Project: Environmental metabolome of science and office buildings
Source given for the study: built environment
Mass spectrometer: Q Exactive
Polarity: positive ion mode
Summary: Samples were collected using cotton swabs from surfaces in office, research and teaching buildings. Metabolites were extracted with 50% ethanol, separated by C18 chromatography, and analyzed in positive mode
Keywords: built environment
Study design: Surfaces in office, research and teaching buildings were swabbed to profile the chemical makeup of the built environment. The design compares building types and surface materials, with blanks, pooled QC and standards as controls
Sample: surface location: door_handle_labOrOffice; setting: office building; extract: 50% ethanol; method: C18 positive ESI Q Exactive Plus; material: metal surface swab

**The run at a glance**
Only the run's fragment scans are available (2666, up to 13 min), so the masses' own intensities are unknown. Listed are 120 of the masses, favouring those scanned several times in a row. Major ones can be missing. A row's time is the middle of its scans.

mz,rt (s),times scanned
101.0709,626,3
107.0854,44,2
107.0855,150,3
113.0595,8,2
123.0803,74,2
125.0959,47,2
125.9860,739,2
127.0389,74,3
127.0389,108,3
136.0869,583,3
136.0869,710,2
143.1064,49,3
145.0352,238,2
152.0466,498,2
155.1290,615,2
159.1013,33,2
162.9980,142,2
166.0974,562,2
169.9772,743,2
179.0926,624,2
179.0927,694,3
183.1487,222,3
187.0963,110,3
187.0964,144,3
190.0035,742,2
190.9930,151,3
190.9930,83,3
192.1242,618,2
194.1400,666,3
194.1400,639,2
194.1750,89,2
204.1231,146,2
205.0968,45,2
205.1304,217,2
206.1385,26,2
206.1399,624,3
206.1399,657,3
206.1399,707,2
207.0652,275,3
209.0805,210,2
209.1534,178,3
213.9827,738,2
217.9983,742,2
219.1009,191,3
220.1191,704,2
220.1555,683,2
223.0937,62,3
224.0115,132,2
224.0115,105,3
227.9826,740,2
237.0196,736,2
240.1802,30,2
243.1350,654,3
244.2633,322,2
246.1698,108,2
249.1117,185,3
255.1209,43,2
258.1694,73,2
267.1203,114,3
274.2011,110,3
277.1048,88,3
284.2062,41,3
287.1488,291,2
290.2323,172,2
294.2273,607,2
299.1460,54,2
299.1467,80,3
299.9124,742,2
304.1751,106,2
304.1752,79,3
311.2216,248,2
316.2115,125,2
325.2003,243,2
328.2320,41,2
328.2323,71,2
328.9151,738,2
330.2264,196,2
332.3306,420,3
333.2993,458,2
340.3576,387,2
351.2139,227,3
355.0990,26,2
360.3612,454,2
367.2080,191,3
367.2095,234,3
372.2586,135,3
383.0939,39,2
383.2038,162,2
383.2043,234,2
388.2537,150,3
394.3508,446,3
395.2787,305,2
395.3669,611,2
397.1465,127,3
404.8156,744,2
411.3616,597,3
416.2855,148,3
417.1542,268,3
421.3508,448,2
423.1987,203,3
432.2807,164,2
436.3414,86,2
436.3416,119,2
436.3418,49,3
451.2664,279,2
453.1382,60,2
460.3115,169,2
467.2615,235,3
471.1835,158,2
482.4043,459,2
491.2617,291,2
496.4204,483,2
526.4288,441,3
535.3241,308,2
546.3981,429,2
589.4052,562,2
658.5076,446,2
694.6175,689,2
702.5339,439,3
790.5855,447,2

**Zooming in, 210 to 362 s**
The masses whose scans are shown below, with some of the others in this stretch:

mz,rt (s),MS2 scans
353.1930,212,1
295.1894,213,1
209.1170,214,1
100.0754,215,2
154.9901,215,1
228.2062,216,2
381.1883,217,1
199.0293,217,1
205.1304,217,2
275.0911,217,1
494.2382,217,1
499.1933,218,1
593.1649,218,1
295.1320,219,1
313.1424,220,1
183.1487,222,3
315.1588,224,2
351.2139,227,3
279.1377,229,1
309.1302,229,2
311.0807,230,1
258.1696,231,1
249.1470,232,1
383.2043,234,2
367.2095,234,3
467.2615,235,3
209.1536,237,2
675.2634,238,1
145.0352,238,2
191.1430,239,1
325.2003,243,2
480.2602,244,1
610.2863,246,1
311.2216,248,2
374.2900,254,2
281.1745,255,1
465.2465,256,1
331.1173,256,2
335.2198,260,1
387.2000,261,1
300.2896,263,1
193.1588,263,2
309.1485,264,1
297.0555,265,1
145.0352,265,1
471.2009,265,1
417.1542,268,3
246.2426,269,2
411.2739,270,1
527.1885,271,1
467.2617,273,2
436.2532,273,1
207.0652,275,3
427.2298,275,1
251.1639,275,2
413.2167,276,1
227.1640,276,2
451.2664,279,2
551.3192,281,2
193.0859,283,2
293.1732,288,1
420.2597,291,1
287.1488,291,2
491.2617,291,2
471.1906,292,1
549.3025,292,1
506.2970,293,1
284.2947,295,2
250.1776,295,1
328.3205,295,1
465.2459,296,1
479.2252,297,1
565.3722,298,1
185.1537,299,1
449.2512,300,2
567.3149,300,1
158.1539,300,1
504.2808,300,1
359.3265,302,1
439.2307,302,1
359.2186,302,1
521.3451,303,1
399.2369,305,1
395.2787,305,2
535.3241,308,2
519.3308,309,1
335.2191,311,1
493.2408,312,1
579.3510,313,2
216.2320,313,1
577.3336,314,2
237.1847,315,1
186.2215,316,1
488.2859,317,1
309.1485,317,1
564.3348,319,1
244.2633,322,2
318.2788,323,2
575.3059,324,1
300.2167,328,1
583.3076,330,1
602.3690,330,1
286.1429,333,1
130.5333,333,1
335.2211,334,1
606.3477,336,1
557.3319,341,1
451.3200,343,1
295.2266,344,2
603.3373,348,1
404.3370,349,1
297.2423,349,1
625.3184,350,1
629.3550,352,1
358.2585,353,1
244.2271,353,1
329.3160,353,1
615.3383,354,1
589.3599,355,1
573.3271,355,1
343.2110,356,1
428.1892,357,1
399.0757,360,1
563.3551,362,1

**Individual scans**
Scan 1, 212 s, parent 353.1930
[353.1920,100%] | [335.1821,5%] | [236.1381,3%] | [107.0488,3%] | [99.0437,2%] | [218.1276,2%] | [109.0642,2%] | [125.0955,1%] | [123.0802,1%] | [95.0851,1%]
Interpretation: Ion formula probably C17H30NaO6+. Another ion of the same compound would help confirm this.
Annotated peaks: 95.0851 = C7H11+ | 99.0437 = C5H7O2+ | 107.0488 = C7H7O+ | 109.0642 = C7H9O+ | 123.0802 = C8H11O+ | 125.0955 = C8H13O+ | 335.1821 = C17H28NaO5+ (loss of H2O) | 353.1920 = precursor

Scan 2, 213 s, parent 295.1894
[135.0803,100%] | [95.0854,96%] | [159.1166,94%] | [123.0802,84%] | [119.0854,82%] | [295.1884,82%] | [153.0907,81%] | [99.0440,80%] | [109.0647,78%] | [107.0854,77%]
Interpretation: Likely formula C17H26O4 ([M+H]+, ion C17H27O4+).
Annotated peaks: 95.0854 = C7H11+ | 99.0440 = C5H7O2+ (loss of C12H20O2) | 107.0854 = C8H11+ (loss of C9H16O4) | 109.0647 = C7H9O+ (loss of C10H18O3) | 119.0854 = C9H11+ (loss of C8H16O4) | 123.0802 = C8H11O+ (loss of C9H16O3) | 135.0803 = C9H11O+ (loss of C8H16O3) | 153.0907 = C9H13O2+ (loss of C8H14O2) | 159.1166 = C12H15+ (loss of C5H12O4) | 295.1884 = precursor

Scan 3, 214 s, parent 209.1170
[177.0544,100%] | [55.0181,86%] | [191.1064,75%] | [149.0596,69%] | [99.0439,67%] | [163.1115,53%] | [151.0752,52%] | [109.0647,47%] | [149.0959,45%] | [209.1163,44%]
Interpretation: The ion is C12H17O3+.
Annotated peaks: 55.0181 = C3H3O+ (loss of C9H14O2) | 99.0439 = C5H7O2+ (loss of C7H10O) | 109.0647 = C7H9O+ (loss of C5H8O2) | 149.0596 = C9H9O2+ (loss of C3H8O) | 149.0959 = C10H13O+ (loss of C2H4O2) | 151.0752 = C9H11O2+ (loss of C3H6O) | 163.1115 = C11H15O+ (loss of CH2O2) | 191.1064 = C12H15O2+ (loss of H2O) | 209.1163 = precursor

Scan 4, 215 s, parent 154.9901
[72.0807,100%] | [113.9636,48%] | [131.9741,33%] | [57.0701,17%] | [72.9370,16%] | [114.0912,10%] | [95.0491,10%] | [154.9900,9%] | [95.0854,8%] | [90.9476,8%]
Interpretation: Likely iron adduct ion: FeC4H7N2O+.

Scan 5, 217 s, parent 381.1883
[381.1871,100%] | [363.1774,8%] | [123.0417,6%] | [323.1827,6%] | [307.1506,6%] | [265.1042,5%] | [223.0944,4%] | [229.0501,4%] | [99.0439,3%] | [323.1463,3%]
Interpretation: Ion formula probably C18H30NaO7+.
Annotated peaks: 99.0439 = C5H7O2+ | 123.0417 = C5H8NaO2+ | 223.0944 = C10H16NaO4+ (loss of C8H14O3) | 265.1042 = C12H18NaO5+ (loss of C6H12O2) | 307.1506 = C15H24NaO5+ (loss of C3H6O2) | 323.1463 = C15H24NaO6+ (loss of C3H6O) | 323.1827 = C16H28NaO5+ (loss of C2H2O2) | 363.1774 = C18H28NaO6+ (loss of H2O) | 381.1871 = precursor

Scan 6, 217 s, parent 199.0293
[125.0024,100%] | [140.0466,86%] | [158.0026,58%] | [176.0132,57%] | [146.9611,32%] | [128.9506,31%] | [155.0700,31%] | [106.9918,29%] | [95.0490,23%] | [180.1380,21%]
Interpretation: No confident match or formula.

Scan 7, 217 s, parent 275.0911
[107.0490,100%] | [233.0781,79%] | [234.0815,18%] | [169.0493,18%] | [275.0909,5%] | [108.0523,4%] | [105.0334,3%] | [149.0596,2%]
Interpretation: [M+H]+ of C15H14O5, probably phloretin, O=C(CCc1ccc(O)cc1)c1c(O)cc(O)cc1O.
Annotated peaks: 107.0490 = C7H7O+ hydroxybenzyl | 169.0493 = C8H9O4+ (piece *CC(=O)c1c(O)cc(O)cc1O) | 275.0909 = precursor
Chance of each structure for C15H14O5 [M+H]+: phloretin, O=C(CCc1ccc(O)cc1)c1c(O)cc(O)cc1O (0.90) | other (0.10)

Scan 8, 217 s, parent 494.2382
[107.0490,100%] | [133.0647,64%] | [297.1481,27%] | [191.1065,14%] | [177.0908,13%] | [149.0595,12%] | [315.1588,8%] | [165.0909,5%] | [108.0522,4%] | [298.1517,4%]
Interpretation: Neutral formula C25H32O9 ([M+NH4]+); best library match 1,7-bis(4-hydroxyphenyl)-5-[(2R,3R,4S,5S,6R)-3,4,5-trihydroxy-6-(hydroxymethyl)oxan-2-yl]oxyheptan-3-one, SMILES O=C(CCc1ccc(O)cc1)CC(CCc1ccc(O)cc1)OC1OC(CO)C(O)C(O)C1O. A positional isomer or stereoisomer could give the same spectrum. Class: Phenylpropanoids and polyketides / Diarylheptanoids.
Annotated peaks: 107.0490 = C7H7O+ | 133.0647 = C9H9O+ | 149.0595 = C9H9O2+ | 165.0909 = C10H13O2+ | 177.0908 = C11H13O2+ | 191.1065 = C12H15O2+ | 297.1481 = C19H21O3+ (loss of C6H15NO6) | 315.1588 = C19H23O4+ (loss of C6H13NO5)

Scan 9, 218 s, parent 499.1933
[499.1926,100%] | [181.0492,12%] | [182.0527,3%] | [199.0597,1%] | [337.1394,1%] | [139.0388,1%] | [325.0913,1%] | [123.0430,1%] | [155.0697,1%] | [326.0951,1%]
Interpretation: Appears at about the same time as scan 8, and together they fit one molecule, C25H32O9, as [M+NH4]+ there and [M+Na]+ here. Going by this scan only: [M+Na]+ of C25H32O9; probably O=C(CCc1ccc(O)cc1)CC(CCc1ccc(O)cc1)OC1OC(CO)C(O)C(O)C1O or a near isomer. Class: Diarylheptanoids. Another ion of the same compound would help confirm this.
Annotated peaks: 123.0430 = C7H7O2+ | 139.0388 = C7H7O3+ | 155.0697 = C8H11O3+ | 181.0492 = C9H9O4+ | 199.0597 = C9H11O5+ | 325.0913 = C15H17O8+ (loss of C10H15NaO) | 337.1394 = C19H22NaO4+ (loss of C6H10O5) | 499.1926 = precursor

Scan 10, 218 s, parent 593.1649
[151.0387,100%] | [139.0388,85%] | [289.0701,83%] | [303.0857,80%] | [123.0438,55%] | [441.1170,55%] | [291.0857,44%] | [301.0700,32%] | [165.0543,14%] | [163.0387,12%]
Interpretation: Likely formula C31H28O12 ([M+H]+, ion C31H29O12+).
Annotated peaks: 123.0438 = C7H7O2+ | 139.0388 = C7H7O3+ | 151.0387 = C8H7O3+ | 163.0387 = C9H7O3+ | 165.0543 = C9H9O3+ | 289.0701 = C15H13O6+ | 291.0857 = C15H15O6+ | 301.0700 = C16H13O6+ | 303.0857 = C16H15O6+ | 441.1170 = C23H21O9+ (loss of C8H8O3)
Chance of each structure for C31H28O12 [M+H]+: 8,8'-Methylenebiscatechin, Oc1ccc(C2Oc3c(Cc4c(O)cc(O)c5c4OC(c4ccc(O)c(O)c4)C(O)C5)c(O)cc(O)c3CC2O)cc1O (0.10) | Oc1ccc(C2Oc3cc(O)c(Cc4c(O)cc(O)c5c4OC(c4ccc(O)c(O)c4)C(O)C5)c(O)c3CC2O)cc1O (0.09) | Oc1ccc(C2Oc3cc(O)c(Cc4c(O)cc5c(c4O)CC(O)C(c4ccc(O)c(O)c4)O5)c(O)c3CC2O)cc1O (0.08) | other (0.73)

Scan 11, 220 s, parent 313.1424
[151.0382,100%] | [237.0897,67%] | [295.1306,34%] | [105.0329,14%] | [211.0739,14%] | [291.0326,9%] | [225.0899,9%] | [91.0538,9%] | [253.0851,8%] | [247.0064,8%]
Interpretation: Likely formula C19H20O4 ([M+H]+, ion C19H21O4+).
Annotated peaks: 91.0538 = C7H7+ | 105.0329 = C7H5O+ | 151.0382 = C8H7O3+ (loss of C11H14O) | 225.0899 = C15H13O2+ (loss of C4H8O2) | 237.0897 = C16H13O2+ (loss of C3H8O2) | 253.0851 = C16H13O3+ (loss of C3H8O)
Chance of each structure for C19H20O4 [M+H]+: O=C1CCc2ccc(O)c(c2)-c2cc(ccc2O)CCC(O)C1 (0.20) | O=C1CCc2ccc(O)c(c2)Oc2ccc(cc2)CCC(O)C1 (0.03) | other (0.77)

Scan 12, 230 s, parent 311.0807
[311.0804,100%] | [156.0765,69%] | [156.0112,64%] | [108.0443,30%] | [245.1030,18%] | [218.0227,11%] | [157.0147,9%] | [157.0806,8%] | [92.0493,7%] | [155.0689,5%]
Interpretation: Sulfadimethoxine, C12H14N4O4S, [M+H]+, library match (level 2). SMILES COc1cc(NS(=O)(=O)c2ccc(N)cc2)nc(OC)n1 The spectrum does not separate it from Sulfadoxine (COc1ncnc(NS(=O)(=O)c2ccc(N)cc2)c1OC). Class: Benzene and substituted derivatives.
Annotated peaks: 92.0493 = C6H6N+ | 108.0443 = C6H6NO+ | 156.0112 = C6H6NO2S+ (loss of C6H9N3O2) | 156.0765 = C6H10N3O2+ (loss of C6H5NO2S) | 218.0227 = C6H8N3O4S+ (loss of C6H7N) | 245.1030 = C12H13N4O2+ (loss of H2O2S) | 311.0804 = precursor

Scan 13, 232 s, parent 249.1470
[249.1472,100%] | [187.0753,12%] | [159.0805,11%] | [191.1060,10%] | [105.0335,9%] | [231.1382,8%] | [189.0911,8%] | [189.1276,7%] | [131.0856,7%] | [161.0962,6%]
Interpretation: The ion is C15H21O3+.
Annotated peaks: 105.0335 = C7H5O+ (loss of C8H16O2) | 131.0856 = C10H11+ (loss of C5H10O3) | 159.0805 = C11H11O+ (loss of C4H10O2) | 161.0962 = C11H13O+ (loss of C4H8O2) | 187.0753 = C12H11O2+ | 189.0911 = C12H13O2+ (loss of C3H8O) | 189.1276 = C13H17O+ (loss of C2H4O2) | 191.1060 = C12H15O2+ (loss of C3H6O) | 231.1382 = C15H19O2+ (loss of H2O) | 249.1472 = precursor

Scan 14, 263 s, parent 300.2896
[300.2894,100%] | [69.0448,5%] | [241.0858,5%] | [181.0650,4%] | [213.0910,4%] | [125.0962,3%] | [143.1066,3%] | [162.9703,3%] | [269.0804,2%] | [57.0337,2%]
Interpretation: Ion formula probably C18H38NO2+.

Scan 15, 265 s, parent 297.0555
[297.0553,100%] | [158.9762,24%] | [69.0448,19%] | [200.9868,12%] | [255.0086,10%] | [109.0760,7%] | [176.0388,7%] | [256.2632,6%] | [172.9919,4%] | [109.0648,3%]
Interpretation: [M+H]+ of C14H14Cl2N2O. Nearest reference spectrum imazalil, C=CCOC(Cn1ccnc1)c1ccc(Cl)cc1Cl; the fit is partial, so an isomer is as likely.
Annotated peaks: 69.0448 = C3H5N2+ | 109.0760 = C6H9N2+ (loss of C8H6Cl2O) | 158.9762 = C7H5Cl2+ (loss of C7H10N2O) | 172.9919 = C8H7Cl2+ (loss of C6H8N2O) | 176.0388 = C11H9Cl+• | 200.9868 = C9H7Cl2O+ (loss of C5H8N2) | 255.0086 = C11H9Cl2N2O+ (loss of C3H6) | 297.0553 = precursor

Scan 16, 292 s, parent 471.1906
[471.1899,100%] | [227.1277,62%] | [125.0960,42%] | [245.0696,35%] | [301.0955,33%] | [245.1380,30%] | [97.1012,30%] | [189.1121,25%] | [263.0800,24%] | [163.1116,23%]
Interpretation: By mass alone: 163.1116 C11H15O+, 125.0960 C8H13O+, 97.1012 C7H13+. Ranked ion formulas (unconfirmed): C28H27N2O5+ 0.42.

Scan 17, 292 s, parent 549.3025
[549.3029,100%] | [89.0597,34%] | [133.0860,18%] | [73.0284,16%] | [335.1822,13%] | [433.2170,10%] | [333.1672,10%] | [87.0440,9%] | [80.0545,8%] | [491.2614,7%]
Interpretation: By mass alone: 133.0860 C6H13O3+, 89.0597 C4H9O2+, 87.0440 C4H7O2+, 73.0284 C3H5O2+. Possible markers: 133.0860 (polyethylene glycol unit), 89.0597 (polyethylene glycol unit). Ranked ion formulas (unconfirmed): C28H46NaO9+ 0.14.

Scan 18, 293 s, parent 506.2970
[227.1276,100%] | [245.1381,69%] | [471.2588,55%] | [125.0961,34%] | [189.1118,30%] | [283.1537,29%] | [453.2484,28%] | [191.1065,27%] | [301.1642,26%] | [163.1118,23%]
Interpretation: Ion formula probably C24H44NO10+.
Annotated peaks: 125.0961 = C8H13O+ | 163.1118 = C11H15O+ | 189.1118 = C9H17O4+ | 191.1065 = C12H15O2+ | 227.1276 = C12H19O4+ | 245.1381 = C12H21O5+ | 283.1537 = C15H23O5+ | 301.1642 = C15H25O6+ | 453.2484 = C24H37O8+ (loss of 2 H2O + NH3) | 471.2588 = C24H39O9+ (loss of H2O + NH3)

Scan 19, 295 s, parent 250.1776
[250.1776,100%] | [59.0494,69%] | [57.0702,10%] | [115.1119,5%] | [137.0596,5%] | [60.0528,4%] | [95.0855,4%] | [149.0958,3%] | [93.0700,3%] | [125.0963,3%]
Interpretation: Tentatively 13-aminotridec-8-enoic acid, NCCCCC=CCCCCCCC(=O)O or a related isomer (C13H25NO2, [M+Na]+). Class: Fatty Acyls. Another ion of the same compound would help confirm this.
Annotated peaks: 57.0702 = C4H9+ (loss of C9H16NNaO2) | 59.0494 = C3H7O+ (loss of C10H18NNaO) | 93.0700 = C7H9+ | 95.0855 = C7H11+ (loss of C6H14NNaO2) | 115.1119 = C7H15O+ (loss of C6H10NNaO) | 125.0963 = C8H13O+ (loss of C5H12NNaO) | 149.0958 = C10H13O+ | 250.1776 = precursor

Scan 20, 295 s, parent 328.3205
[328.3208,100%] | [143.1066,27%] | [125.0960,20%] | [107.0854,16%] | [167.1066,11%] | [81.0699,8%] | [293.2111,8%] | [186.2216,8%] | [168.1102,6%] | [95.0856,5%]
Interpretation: Ion formula probably C20H42NO2+.
Annotated peaks: 81.0699 = C6H9+ | 95.0856 = C7H11+ | 107.0854 = C8H11+ | 125.0960 = C8H13O+ | 143.1066 = C8H15O2+ (loss of C12H27N) | 186.2216 = C12H28N+ (loss of C8H14O2) | 328.3208 = precursor

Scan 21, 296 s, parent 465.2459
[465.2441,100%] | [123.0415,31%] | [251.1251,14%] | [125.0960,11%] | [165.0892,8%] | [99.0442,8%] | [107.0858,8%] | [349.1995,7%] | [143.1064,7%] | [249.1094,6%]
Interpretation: Ion formula probably C23H38NaO8+.
Annotated peaks: 99.0442 = C5H7O2+ | 107.0858 = C8H11+ | 123.0415 = C5H8NaO2+ | 125.0960 = C8H13O+ | 143.1064 = C8H15O2+ | 165.0892 = C8H14NaO2+ | 249.1094 = C12H18NaO4+ | 251.1251 = C12H20NaO4+ | 465.2441 = precursor

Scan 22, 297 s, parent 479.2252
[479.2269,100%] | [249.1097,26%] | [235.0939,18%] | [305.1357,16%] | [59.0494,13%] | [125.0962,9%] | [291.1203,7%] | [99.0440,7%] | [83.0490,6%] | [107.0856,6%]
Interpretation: Likely formula C23H36O9 ([M+Na]+, ion C23H36NaO9+).
Annotated peaks: 59.0494 = C3H7O+ | 83.0490 = C5H7O+ | 99.0440 = C5H7O2+ | 107.0856 = C8H11+ | 125.0962 = C8H13O+ | 235.0939 = C11H16NaO4+ | 249.1097 = C12H18NaO4+ | 291.1203 = C14H20NaO5+ (loss of C9H16O4) | 305.1357 = C15H22NaO5+ (loss of C8H14O4) | 479.2269 = precursor

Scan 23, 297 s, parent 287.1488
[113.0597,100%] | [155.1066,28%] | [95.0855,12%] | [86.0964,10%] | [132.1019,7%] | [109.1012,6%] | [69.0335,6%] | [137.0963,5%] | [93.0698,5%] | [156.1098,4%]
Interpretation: Precursor loses C5H8O4 to 155.1066. By mass alone: 155.1066 C9H15O2+, 137.0963 C9H13O+, 132.1019 C6H14NO2+, 113.0597 C6H9O2+, 109.1012 C8H13+, 95.0855 C7H11+, 93.0698 C7H9+, 86.0964 C5H12N+, 69.0335 C4H5O+.

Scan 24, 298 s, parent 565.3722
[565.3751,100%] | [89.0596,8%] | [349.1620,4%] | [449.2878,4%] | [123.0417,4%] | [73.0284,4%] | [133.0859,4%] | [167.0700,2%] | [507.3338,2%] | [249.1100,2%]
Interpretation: Ion formula probably C32H53O8+. Another ion of the same compound would help confirm this.
Annotated peaks: 73.0284 = C3H5O2+ | 167.0700 = C9H11O3+ | 449.2878 = C26H41O6+ (loss of C6H12O2) | 565.3751 = precursor

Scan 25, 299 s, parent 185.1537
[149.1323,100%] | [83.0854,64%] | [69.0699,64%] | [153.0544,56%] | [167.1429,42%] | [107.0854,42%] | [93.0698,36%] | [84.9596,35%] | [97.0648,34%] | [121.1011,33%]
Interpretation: [M+H]+ of C11H20O2; probably delta-Undecalactone, CCCCCCC1CCCC(=O)O1 or a near isomer.
Annotated peaks: 69.0699 = C5H9+ (loss of C6H12O2) | 83.0854 = C6H11+ (loss of C5H10O2) | 93.0698 = C7H9+ | 97.0648 = C6H9O+ (loss of C5H12O) | 107.0854 = C8H11+ | 121.1011 = C9H13+ | 149.1323 = C11H17+ (loss of 2 H2O) | 167.1429 = C11H19O+ (loss of H2O)
Chance of each structure: delta-Undecalactone, CCCCCCC1CCCC(=O)O1 as [M+H]+ (0.30) | 11-hydroxyundecanoic acid, O=C(O)CCCCCCCCCCO as [M+H-H2O]+ (0.06) | CCCCCCC1(C)CCC(=O)O1 as [M+H]+ (0.04) | other (0.60)

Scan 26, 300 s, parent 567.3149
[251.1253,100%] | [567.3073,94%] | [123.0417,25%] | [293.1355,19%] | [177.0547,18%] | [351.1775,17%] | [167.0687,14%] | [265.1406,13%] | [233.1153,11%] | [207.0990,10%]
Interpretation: Not annotated.

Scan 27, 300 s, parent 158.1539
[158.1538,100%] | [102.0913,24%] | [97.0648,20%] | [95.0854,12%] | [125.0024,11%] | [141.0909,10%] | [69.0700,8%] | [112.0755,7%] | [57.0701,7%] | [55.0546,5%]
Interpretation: Likely formula C9H19NO ([M+H]+, ion C9H20NO+).

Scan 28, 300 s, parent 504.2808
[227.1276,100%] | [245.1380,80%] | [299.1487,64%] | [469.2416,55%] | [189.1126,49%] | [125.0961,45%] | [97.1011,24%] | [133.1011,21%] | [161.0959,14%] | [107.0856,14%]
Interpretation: Likely formula C24H38O10 ([M+NH4]+, ion C24H42NO10+). A better scan would help confirm this.
Annotated peaks: 97.1011 = C7H13+ | 107.0856 = C8H11+ | 125.0961 = C8H13O+ | 133.1011 = C10H13+ | 161.0959 = C11H13O+ | 189.1126 = C9H17O4+ | 227.1276 = C12H19O4+ | 245.1380 = C12H21O5+ | 299.1487 = C15H23O6+ | 469.2416 = C24H37O9+ (loss of H2O + NH3)

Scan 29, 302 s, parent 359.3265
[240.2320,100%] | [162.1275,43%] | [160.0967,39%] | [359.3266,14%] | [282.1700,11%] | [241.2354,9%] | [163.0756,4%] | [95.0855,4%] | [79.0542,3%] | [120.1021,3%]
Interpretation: Likely formula C20H43N2O3 ([M]+, ion C20H43N2O3+). Class: Fatty Acyls.
Annotated peaks: 160.0967 = C7H14NO3+ (loss of C13H29N) | 162.1275 = C11H16N+ | 240.2320 = C15H30NO+ (loss of C5H13NO2) | 359.3266 = precursor
Chance of each structure for C20H43N2O3 [M]+: CCCCCCCCCCCC(=O)NCCC[N+](C)(C)CC(O)CO (0.49) | other (0.51)

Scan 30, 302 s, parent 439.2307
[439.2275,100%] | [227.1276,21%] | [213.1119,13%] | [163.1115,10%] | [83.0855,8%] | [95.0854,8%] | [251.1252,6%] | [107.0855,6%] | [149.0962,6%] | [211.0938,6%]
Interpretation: Likely formula C21H36O8 ([M+Na]+, ion C21H36NaO8+). A better scan would help confirm this.
Annotated peaks: 83.0855 = C6H11+ | 95.0854 = C7H11+ | 107.0855 = C8H11+ | 149.0962 = C10H13O+ | 163.1115 = C11H15O+ | 211.0938 = C9H16NaO4+ | 213.1119 = C11H17O4+ | 227.1276 = C12H19O4+ | 251.1252 = C12H20NaO4+ (loss of C9H16O4) | 439.2275 = precursor

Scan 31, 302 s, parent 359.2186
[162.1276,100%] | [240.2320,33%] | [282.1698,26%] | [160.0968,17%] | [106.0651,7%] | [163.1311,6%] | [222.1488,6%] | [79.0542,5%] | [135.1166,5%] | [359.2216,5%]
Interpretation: By mass alone: 162.1276 C11H16N+, 160.0968 C7H14NO3+, 106.0651 C7H8N+, 79.0542 C6H7+.

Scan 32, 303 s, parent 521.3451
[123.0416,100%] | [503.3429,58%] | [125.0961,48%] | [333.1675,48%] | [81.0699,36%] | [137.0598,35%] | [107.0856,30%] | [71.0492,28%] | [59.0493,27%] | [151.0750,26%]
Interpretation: By mass alone: 125.0961 C8H13O+, 107.0856 C8H11+, 81.0699 C6H9+, 71.0492 C4H7O+, 59.0493 C3H7O+.

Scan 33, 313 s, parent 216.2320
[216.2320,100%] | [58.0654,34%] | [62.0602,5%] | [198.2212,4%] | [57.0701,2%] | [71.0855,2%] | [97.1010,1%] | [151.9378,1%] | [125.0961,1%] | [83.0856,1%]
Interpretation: Likely formula C13H29NO ([M+H]+, ion C13H30NO+).
Annotated peaks: 57.0701 = C4H9+ (loss of C9H21NO) | 58.0654 = C3H8N+ (loss of C10H22O) | 62.0602 = C2H8NO+ (loss of C11H22) | 71.0855 = C5H11+ (loss of C8H19NO) | 97.1010 = C7H13+ | 198.2212 = C13H28N+ (loss of H2O) | 216.2320 = precursor

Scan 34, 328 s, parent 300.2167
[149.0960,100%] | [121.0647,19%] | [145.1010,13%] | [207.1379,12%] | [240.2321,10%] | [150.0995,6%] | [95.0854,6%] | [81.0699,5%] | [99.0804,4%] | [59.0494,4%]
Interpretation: The ion is C16H30NO4+.
Annotated peaks: 59.0494 = C3H7O+ | 81.0699 = C6H9+ | 95.0854 = C7H11+ | 99.0804 = C6H11O+ | 121.0647 = C8H9O+ | 145.1010 = C11H13+ | 149.0960 = C10H13O+ | 207.1379 = C13H19O2+

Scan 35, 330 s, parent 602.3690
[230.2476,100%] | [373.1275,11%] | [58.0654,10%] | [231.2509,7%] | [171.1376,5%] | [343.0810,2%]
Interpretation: Ranked ion formulas (unconfirmed): C34H52NO8+ 0.73. Under C34H52NO8+: fragments: 373.1275 C20H21O7+, 230.2476 C14H32NO+, 171.1376 C10H19O2+, 58.0654 C3H8N+.

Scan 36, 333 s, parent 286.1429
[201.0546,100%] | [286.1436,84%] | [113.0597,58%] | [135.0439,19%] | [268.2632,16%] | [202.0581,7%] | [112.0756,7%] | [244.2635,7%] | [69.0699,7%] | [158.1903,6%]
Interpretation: The ion is C17H20NO3+. Class: Benzodioxoles.
Annotated peaks: 69.0699 = C5H9+ | 112.0756 = C6H10NO+ (loss of C11H10O2) | 113.0597 = C6H9O2+ (loss of C11H11NO) | 135.0439 = C8H7O2+ (loss of C9H13NO) | 201.0546 = C12H9O3+ (loss of C5H11N) | 286.1436 = precursor

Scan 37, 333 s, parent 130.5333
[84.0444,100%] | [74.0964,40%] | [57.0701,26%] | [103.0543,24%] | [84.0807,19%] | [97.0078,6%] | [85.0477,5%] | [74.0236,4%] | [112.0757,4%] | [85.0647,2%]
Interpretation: Unassigned.

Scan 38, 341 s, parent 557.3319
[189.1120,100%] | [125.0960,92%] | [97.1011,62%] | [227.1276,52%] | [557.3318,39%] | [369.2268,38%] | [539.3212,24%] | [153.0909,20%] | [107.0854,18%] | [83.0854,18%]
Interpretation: The ion is C29H49O10+.
Annotated peaks: 83.0854 = C6H11+ | 97.1011 = C7H13+ | 107.0854 = C8H11+ | 125.0960 = C8H13O+ | 153.0909 = C9H13O2+ | 189.1120 = C9H17O4+ | 227.1276 = C12H19O4+ | 369.2268 = C20H33O6+ (loss of C9H16O4) | 539.3212 = C29H47O9+ (loss of H2O) | 557.3318 = precursor

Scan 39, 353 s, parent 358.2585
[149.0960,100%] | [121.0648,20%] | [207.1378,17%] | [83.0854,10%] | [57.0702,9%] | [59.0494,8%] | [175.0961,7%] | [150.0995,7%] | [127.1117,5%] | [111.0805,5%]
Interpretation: Ion formula probably C19H36NO5+. Another ion of the same compound would help confirm this.
Annotated peaks: 57.0702 = C4H9+ | 59.0494 = C3H7O+ | 83.0854 = C6H11+ | 111.0805 = C7H11O+ | 121.0648 = C8H9O+ | 127.1117 = C8H15O+ | 149.0960 = C10H13O+ | 175.0961 = C8H15O4+ (loss of C11H21NO)

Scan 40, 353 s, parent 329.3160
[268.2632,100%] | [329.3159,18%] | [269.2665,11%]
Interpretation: Likely formula C19H40N2O2 ([M+H]+, ion C19H41N2O2+).
Annotated peaks: 268.2632 = C17H34NO+ (loss of C2H7NO) | 329.3159 = precursor
Chance of each structure for C19H40N2O2 [M+H]+: N,N-dimethyl-3-(tetradecanoylamino)propan-1-amine oxide, CCCCCCCCCCCCCC(=O)NCCC[N+](C)(C)[O-] (0.46) | other (0.54)

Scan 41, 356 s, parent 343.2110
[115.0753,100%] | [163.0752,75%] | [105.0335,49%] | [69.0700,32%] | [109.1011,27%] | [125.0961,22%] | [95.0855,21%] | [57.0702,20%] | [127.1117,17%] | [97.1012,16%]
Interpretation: Ion formula probably C18H31O6+.
Annotated peaks: 57.0702 = C4H9+ | 69.0700 = C5H9+ | 95.0855 = C7H11+ | 97.1012 = C7H13+ | 105.0335 = C7H5O+ | 109.1011 = C8H13+ | 115.0753 = C6H11O2+ | 125.0961 = C8H13O+ | 127.1117 = C8H15O+ | 163.0752 = C10H11O2+

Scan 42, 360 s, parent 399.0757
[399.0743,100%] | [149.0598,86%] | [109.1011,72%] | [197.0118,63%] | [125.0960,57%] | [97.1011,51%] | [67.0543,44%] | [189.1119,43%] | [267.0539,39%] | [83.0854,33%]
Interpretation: By mass alone: 125.0960 C8H13O+, 109.1011 C8H13+, 97.1011 C7H13+, 83.0854 C6H11+, 67.0543 C5H7+. Ranked ion formulas (unconfirmed): C17H19O9S+ 0.18.

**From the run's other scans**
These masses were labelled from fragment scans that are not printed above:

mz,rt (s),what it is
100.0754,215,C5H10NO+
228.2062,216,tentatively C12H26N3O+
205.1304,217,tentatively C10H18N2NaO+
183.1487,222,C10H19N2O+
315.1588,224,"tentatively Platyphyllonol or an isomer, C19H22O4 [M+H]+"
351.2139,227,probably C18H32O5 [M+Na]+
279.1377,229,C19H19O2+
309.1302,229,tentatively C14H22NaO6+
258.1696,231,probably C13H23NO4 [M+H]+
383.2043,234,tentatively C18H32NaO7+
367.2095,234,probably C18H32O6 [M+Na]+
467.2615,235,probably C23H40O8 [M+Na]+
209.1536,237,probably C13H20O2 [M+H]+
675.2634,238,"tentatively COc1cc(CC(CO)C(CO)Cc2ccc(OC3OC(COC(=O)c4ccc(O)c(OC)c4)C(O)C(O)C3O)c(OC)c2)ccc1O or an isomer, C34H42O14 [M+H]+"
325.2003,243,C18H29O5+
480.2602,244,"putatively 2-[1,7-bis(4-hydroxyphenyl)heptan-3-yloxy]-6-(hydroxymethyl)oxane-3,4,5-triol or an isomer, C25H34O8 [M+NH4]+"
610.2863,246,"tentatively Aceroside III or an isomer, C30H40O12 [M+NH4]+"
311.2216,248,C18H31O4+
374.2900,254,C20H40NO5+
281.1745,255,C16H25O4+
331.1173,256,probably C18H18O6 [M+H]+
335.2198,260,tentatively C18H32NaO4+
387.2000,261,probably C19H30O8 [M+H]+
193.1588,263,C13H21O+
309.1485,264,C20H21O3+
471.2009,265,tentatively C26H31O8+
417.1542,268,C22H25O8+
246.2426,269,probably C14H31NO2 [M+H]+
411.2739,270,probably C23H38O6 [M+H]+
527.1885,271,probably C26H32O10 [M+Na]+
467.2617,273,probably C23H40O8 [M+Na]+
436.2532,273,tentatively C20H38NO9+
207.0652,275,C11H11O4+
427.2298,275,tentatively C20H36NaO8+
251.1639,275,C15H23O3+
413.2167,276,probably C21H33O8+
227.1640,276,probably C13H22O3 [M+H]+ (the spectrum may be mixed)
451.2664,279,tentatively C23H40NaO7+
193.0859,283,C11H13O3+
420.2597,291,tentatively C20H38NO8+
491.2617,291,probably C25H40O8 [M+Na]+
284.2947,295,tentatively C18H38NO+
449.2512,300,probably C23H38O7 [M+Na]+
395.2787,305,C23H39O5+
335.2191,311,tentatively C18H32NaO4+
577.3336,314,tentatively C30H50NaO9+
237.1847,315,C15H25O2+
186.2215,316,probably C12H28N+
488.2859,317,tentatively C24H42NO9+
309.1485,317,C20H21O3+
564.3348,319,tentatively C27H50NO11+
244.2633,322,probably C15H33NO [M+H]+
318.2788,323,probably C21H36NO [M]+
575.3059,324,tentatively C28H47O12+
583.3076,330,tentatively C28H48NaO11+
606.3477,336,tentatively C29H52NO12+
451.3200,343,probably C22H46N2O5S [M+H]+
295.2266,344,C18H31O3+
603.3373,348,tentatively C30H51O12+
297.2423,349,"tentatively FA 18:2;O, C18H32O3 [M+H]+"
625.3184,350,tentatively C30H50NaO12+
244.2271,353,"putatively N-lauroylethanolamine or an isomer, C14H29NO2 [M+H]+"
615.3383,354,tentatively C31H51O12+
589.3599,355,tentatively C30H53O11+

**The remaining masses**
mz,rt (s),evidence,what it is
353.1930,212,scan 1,tentatively C17H30NaO6+
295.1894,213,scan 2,probably C17H26O4 [M+H]+
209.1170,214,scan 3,C12H17O3+
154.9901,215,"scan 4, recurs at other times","probably an iron adduct ion (perhaps background, or a peak's tail)"
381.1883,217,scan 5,tentatively C18H30NaO7+
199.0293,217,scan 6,unassigned
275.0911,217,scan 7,"likely phloretin, C15H14O5 [M+H]+"
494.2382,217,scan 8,"putatively 1,7-bis(4-hydroxyphenyl)-5-[(2R,3R,4S,5S,6R)-3,4,5-trihydroxy-6-(hydroxymethyl)oxan-2-yl]oxyheptan-3-one or an isomer, C25H32O9 [M+NH4]+"
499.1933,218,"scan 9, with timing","likely O=C(CCc1ccc(O)cc1)CC(CCc1ccc(O)cc1)OC1OC(CO)C(O)C(O)C1O or an isomer, C25H32O9 [M+Na]+, though it may just be [M+Na]+ of the molecule that gives 494.2382 (C25H32O9)"
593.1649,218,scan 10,probably C31H28O12 [M+H]+
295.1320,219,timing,probably [M+H-H2O]+ of the molecule that gives 313.1424 (C19H20O4)
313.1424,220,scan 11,probably C19H20O4 [M+H]+
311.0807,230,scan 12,"putatively Sulfadimethoxine or an isomer, C12H14N4O4S [M+H]+, often an added standard"
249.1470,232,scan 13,C15H21O3+
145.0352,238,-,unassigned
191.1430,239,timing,probably [M+H-H2O]+ of the molecule that gives 209.1536 (C13H20O2)
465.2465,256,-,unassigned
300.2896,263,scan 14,tentatively C18H38NO2+
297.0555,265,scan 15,"tentatively imazalil or an isomer, C14H14Cl2N2O [M+H]+"
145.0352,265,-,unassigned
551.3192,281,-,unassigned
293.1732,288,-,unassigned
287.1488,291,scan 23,unassigned
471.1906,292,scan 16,unassigned
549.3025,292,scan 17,unassigned
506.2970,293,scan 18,tentatively C24H44NO10+
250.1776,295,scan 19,"tentatively 13-aminotridec-8-enoic acid or an isomer, C13H25NO2 [M+Na]+"
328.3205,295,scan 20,tentatively C20H42NO2+
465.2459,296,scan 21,tentatively C23H38NaO8+
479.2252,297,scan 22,probably C23H36O9 [M+Na]+
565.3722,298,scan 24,tentatively C32H53O8+
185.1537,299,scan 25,"likely delta-Undecalactone or an isomer, C11H20O2 [M+H]+"
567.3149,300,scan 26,unassigned
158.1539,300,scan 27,probably C9H19NO [M+H]+
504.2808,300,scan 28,probably C24H38O10 [M+NH4]+
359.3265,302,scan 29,probably C20H43N2O3 [M]+
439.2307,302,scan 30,probably C21H36O8 [M+Na]+
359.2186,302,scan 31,unassigned
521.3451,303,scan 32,unassigned
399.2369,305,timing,probably [M+H-H2O]+ of the molecule that gives 439.2307 (C21H36O8)
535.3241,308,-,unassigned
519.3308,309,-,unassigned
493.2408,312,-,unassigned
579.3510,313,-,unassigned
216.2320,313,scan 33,probably C13H29NO [M+H]+
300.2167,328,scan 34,C16H30NO4+
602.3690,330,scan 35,unassigned
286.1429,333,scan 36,C17H20NO3+
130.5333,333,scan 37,unassigned
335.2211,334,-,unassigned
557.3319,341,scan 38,C29H49O10+
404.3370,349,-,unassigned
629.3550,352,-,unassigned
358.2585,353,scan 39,tentatively C19H36NO5+
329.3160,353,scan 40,probably C19H40N2O2 [M+H]+
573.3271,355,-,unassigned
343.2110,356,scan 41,tentatively C18H31O6+
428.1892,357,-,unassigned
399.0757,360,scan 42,unassigned
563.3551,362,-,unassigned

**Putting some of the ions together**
- At 220 s, 2 masses probably come from one molecule, C19H20O4: 313.1424 [M+H]+ and 295.1320 [M+H-H2O]+.
- At 237 s, 2 masses probably come from one molecule, C13H20O2: 209.1536 [M+H]+ and 191.1430 [M+H-H2O]+.
- At 302 s, 2 masses probably come from one molecule, C21H36O8: 439.2307 [M+Na]+ and 399.2369 [M+H-H2O]+.